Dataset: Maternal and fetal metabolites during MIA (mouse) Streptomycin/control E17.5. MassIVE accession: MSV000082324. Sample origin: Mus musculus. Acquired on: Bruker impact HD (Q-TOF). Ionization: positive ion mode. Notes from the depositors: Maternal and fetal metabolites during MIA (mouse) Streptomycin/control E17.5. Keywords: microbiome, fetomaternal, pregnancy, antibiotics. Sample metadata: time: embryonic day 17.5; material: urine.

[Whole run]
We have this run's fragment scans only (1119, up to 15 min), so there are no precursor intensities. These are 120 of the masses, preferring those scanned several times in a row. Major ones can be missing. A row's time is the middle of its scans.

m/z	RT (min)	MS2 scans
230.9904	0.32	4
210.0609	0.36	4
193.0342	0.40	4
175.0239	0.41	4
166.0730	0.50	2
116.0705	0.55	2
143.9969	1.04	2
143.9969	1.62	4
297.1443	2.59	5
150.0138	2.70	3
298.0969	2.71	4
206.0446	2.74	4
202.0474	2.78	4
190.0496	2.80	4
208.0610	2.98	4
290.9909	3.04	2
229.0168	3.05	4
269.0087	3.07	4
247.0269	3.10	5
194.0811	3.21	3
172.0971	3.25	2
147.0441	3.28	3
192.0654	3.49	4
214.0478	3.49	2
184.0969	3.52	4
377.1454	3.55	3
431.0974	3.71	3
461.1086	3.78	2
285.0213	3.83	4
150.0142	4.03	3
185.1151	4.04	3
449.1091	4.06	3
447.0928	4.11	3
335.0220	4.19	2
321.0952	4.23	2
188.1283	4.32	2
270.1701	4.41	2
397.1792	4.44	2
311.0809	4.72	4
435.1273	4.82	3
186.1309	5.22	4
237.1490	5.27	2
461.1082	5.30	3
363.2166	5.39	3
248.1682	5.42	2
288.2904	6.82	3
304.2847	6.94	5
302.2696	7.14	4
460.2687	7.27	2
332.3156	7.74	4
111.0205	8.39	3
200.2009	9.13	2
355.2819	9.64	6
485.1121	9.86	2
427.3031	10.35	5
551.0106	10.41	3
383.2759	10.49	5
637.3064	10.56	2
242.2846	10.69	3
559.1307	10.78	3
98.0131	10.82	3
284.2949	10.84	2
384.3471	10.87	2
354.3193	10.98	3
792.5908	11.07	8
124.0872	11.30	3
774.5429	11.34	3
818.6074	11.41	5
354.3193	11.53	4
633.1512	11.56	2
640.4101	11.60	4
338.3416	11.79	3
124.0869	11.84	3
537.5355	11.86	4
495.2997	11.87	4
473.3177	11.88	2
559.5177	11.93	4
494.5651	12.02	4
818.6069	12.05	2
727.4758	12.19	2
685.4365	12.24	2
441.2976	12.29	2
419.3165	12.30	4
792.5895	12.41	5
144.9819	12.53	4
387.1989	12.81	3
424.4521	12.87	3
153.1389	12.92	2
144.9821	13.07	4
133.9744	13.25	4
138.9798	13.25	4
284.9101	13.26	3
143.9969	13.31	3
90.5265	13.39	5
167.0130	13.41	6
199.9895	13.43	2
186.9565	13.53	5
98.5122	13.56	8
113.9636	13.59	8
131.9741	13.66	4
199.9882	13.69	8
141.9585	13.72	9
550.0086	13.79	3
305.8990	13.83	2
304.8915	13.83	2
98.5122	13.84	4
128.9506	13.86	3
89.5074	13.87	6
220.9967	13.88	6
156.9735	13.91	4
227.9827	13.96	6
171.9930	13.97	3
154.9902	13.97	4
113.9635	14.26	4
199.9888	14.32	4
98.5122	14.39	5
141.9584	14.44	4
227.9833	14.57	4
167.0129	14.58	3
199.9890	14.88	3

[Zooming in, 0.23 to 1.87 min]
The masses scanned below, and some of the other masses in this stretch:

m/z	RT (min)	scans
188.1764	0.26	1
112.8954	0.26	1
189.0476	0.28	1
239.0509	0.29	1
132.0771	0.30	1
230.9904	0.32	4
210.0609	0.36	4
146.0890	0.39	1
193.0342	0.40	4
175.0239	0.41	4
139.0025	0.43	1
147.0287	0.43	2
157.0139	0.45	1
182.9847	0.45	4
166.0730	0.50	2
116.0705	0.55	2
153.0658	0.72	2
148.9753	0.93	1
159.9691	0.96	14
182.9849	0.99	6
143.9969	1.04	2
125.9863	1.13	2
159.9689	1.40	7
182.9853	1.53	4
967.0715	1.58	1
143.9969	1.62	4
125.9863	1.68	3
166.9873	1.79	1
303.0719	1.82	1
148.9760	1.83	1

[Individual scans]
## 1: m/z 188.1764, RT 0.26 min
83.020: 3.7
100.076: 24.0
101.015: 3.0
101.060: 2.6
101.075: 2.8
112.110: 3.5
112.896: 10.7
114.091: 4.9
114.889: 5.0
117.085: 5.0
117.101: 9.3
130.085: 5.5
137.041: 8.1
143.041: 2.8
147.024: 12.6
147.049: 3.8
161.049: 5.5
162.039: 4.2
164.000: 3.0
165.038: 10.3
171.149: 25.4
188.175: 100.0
Likely formula C9H21N3O ([M+H]+, ion C9H22N3O+).

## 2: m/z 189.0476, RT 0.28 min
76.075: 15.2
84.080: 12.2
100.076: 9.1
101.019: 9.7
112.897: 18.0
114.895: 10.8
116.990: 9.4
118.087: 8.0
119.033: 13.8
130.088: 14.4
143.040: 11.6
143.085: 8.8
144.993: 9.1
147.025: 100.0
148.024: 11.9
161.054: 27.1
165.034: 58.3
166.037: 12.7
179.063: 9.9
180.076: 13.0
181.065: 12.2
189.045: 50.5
Precursor loses CO to 161.054. No confident formula. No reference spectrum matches.

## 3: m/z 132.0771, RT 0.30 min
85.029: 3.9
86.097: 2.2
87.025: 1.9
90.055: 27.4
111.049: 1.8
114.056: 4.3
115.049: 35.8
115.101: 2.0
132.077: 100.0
Composition C4H10N3O2+; not identified further. A better scan would help confirm this.

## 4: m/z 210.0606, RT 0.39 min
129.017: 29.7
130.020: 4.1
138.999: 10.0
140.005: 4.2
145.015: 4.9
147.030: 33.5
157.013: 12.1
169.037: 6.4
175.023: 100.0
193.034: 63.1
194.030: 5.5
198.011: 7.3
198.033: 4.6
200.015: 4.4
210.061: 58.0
Composition C6H12NO7+; not identified further. A better scan would help confirm this. (p = 0.98).
Peak formulas, by exact mass:
  147.030 C5H7O5+ loss of CH5NO2
  157.013 C6H5O5+ loss of 2 H2O + NH3
  175.023 C6H7O6+ loss of H2O + NH3
  193.034 C6H9O7+ loss of NH3
  194.030 C5H8NO7+ loss of CH4
  210.061 precursor
Ranked candidates for C6H8O7 [M+NH4]+:
  Citric acid, O=C(O)CC(O)(CC(=O)O)C(=O)O: 0.21
  something else: 0.79

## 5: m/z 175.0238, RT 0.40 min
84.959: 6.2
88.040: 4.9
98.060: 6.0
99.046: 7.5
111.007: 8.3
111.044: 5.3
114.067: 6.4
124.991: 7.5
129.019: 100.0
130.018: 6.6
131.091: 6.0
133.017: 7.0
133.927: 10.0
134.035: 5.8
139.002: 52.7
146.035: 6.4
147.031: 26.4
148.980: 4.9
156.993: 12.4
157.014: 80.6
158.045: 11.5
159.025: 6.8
[M+H]+ of C6H6O6; a weak lead is Aconitic acid, O=C(O)C=C(CC(=O)O)C(=O)O or something close to it. A better scan would help confirm this. (p = 0.56).
Peak formulas, by exact mass:
  111.007 C5H3O3+ loss of CH2O2 + H2O
  129.019 C5H5O4+ loss of CH2O2
  157.014 C6H5O5+ loss of H2O
Ranked candidates:
  Aconitic acid, O=C(O)C=C(CC(=O)O)C(=O)O as [M+H]+: 0.36
  Citric acid, O=C(O)CC(O)(CC(=O)O)C(=O)O as [M+H-H2O]+: 0.13
  3,4-dihydroxyhexa-2,4-dienedioic acid, O=C(O)C=C(O)C(O)=CC(=O)O as [M+H]+: 0.06
  something else: 0.45

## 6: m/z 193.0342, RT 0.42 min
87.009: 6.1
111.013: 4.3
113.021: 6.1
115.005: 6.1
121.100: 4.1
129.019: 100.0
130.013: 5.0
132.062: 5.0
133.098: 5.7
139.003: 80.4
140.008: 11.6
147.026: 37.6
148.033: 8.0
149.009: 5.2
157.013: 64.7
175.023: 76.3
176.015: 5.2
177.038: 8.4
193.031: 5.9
Putatively Citric acid (C6H8O7, [M+H]+): O=C(O)CC(O)(CC(=O)O)C(=O)O.
Peak formulas, by exact mass:
  129.019 C5H5O4+ loss of CH2O2 + H2O
  157.013 C6H5O5+ loss of 2 H2O
  175.023 C6H7O6+ loss of H2O

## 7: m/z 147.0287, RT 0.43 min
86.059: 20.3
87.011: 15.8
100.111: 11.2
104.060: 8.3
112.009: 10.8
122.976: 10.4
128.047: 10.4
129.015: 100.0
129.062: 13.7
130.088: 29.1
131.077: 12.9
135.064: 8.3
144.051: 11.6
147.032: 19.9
Tentative composition C5H7O5+. May be an in-source fragment. Much of the strong signal is not assigned to this ion.

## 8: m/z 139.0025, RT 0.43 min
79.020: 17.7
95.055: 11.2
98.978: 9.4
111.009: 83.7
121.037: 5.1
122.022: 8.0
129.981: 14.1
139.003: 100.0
Tentative composition C6H3O4+. A better scan would help confirm this.

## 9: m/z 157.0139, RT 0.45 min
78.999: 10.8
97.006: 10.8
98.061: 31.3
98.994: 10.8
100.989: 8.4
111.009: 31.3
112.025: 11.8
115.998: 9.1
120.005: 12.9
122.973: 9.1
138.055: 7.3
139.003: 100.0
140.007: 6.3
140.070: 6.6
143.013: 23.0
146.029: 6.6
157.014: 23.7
Comes out with scan 5, and the two masses fit one molecule, C6H6O6, as [M+H]+ there and [M+H-H2O]+ here. The ion is then C6H5O5+.
Peak formulas, by exact mass:
  111.009 C5H3O3+ loss of CH2O2
  157.014 precursor

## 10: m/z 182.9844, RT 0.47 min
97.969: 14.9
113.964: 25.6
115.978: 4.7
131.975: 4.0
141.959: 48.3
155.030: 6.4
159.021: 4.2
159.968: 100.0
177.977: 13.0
Likely inorganic or metal-containing ion. (p = 0.80)

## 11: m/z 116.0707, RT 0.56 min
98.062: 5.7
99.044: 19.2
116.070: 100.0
Tentative composition C5H10NO2+. May be an in-source fragment. (p = 0.90).
Peak formulas, by exact mass:
  99.044 C5H7O2+ loss of NH3
  116.070 precursor

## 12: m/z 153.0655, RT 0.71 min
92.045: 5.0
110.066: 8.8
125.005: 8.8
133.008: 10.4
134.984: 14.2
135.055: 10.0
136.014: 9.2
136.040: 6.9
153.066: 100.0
Tentative composition C7H9N2O2+.

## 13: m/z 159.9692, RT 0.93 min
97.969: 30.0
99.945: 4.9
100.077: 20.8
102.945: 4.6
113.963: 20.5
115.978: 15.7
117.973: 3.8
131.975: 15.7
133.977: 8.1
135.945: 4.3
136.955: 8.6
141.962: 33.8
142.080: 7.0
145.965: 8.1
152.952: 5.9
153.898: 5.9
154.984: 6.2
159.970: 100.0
Tentative composition C4H2NO4S+. A better scan would help confirm this.

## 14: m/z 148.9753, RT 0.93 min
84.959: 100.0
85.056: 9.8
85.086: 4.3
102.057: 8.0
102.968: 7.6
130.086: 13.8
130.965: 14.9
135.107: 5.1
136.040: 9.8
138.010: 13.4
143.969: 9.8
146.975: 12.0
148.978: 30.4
Precursor loses H2O to 130.965, CH2O2 + H2O to 84.959. No confident formula. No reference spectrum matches.

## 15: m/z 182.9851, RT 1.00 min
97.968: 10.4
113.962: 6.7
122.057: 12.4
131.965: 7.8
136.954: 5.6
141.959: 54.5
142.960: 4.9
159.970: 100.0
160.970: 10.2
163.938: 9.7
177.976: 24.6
Likely inorganic or metal-containing ion. (p = 0.80)

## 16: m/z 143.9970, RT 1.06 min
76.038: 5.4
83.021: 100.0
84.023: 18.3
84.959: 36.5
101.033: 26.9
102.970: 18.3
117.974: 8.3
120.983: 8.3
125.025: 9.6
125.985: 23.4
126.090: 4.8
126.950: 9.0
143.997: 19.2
Likely inorganic or metal-containing ion. A better scan would help confirm this. (p = 0.74)

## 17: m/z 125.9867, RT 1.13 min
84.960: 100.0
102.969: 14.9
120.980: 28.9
Likely calcium adduct ion: CaC3H4NO2+. (p = 0.65)

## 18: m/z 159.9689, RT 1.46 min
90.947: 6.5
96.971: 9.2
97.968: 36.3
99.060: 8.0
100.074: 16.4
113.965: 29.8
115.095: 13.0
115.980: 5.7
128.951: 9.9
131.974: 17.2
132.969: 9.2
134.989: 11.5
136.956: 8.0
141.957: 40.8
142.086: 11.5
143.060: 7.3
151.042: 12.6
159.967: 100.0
Precursor loses H2O to 141.957, CO to 131.974, CO2 to 115.980. No confident formula. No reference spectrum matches.

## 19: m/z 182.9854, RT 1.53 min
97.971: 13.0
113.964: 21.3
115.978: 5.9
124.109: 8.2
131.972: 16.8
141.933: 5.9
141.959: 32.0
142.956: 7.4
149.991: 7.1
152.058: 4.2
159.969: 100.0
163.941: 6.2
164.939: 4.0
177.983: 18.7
Likely inorganic or metal-containing ion. (p = 0.80)

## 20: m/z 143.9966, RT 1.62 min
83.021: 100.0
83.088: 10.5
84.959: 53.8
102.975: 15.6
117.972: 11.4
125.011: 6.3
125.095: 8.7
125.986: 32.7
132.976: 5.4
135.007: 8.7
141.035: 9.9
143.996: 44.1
Likely inorganic or metal-containing ion. (p = 0.80)

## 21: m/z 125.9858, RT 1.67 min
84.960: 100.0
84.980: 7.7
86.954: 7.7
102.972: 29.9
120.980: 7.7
Likely calcium adduct ion: CaC3H4NO2+. (p = 0.65)

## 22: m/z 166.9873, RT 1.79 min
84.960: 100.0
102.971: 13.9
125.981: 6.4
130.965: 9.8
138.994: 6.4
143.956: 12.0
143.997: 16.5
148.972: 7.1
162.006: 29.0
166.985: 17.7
Likely inorganic or metal-containing ion. (p = 0.80)

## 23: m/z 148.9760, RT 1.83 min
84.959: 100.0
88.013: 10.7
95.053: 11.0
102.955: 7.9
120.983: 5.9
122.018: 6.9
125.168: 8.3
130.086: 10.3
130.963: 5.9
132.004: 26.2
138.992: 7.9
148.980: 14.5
Likely inorganic or metal-containing ion. (p = 0.80)

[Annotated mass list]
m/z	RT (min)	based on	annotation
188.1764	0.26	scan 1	probably C9H21N3O [M+H]+
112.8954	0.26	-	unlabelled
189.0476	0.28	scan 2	unlabelled
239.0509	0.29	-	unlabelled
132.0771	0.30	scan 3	probably C4H10N3O2+
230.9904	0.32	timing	probably [M+K]+ of the molecule that gives 193.0342 (putatively Citric acid)
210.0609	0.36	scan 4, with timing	probably [M+NH4]+ of the molecule that gives 193.0342 (putatively Citric acid)
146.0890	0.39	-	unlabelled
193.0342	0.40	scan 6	putatively Citric acid, C6H8O7 [M+H]+
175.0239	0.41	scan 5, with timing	tentatively Aconitic acid or an isomer, C6H6O6 [M+H]+, though it may just be [M+H-H2O]+ of the molecule that gives 193.0342 (putatively Citric acid)
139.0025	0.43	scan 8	tentatively C6H3O4+
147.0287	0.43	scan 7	tentatively C5H7O5+ (the spectrum may be mixed)
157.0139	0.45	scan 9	probably C6H5O5+
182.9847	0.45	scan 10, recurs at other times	probably an inorganic or metal-containing ion (perhaps background, or a peak's tail)
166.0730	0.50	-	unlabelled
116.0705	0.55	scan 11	tentatively C5H10NO2+
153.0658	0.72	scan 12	tentatively C7H9N2O2+
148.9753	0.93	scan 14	unlabelled
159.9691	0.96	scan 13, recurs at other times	tentatively C4H2NO4S+ (perhaps background, or a peak's tail)
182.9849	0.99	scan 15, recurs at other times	probably an inorganic or metal-containing ion (perhaps background, or a peak's tail)
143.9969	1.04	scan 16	probably an inorganic or metal-containing ion
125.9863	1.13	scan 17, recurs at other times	probably a calcium adduct ion (perhaps background, or a peak's tail)
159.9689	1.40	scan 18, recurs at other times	unlabelled (perhaps background, or a peak's tail)
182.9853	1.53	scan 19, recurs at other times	probably an inorganic or metal-containing ion (perhaps background, or a peak's tail)
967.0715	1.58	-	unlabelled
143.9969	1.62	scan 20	probably an inorganic or metal-containing ion
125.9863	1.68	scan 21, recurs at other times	probably a calcium adduct ion (perhaps background, or a peak's tail)
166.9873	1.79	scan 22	probably an inorganic or metal-containing ion
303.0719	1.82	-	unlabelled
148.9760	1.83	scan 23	probably an inorganic or metal-containing ion

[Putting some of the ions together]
- At 0.40 min, 3 masses probably come from one molecule, putatively Citric acid (C6H8O7): 193.0342 [M+H]+, 210.0609 [M+NH4]+ and 230.9904 [M+K]+.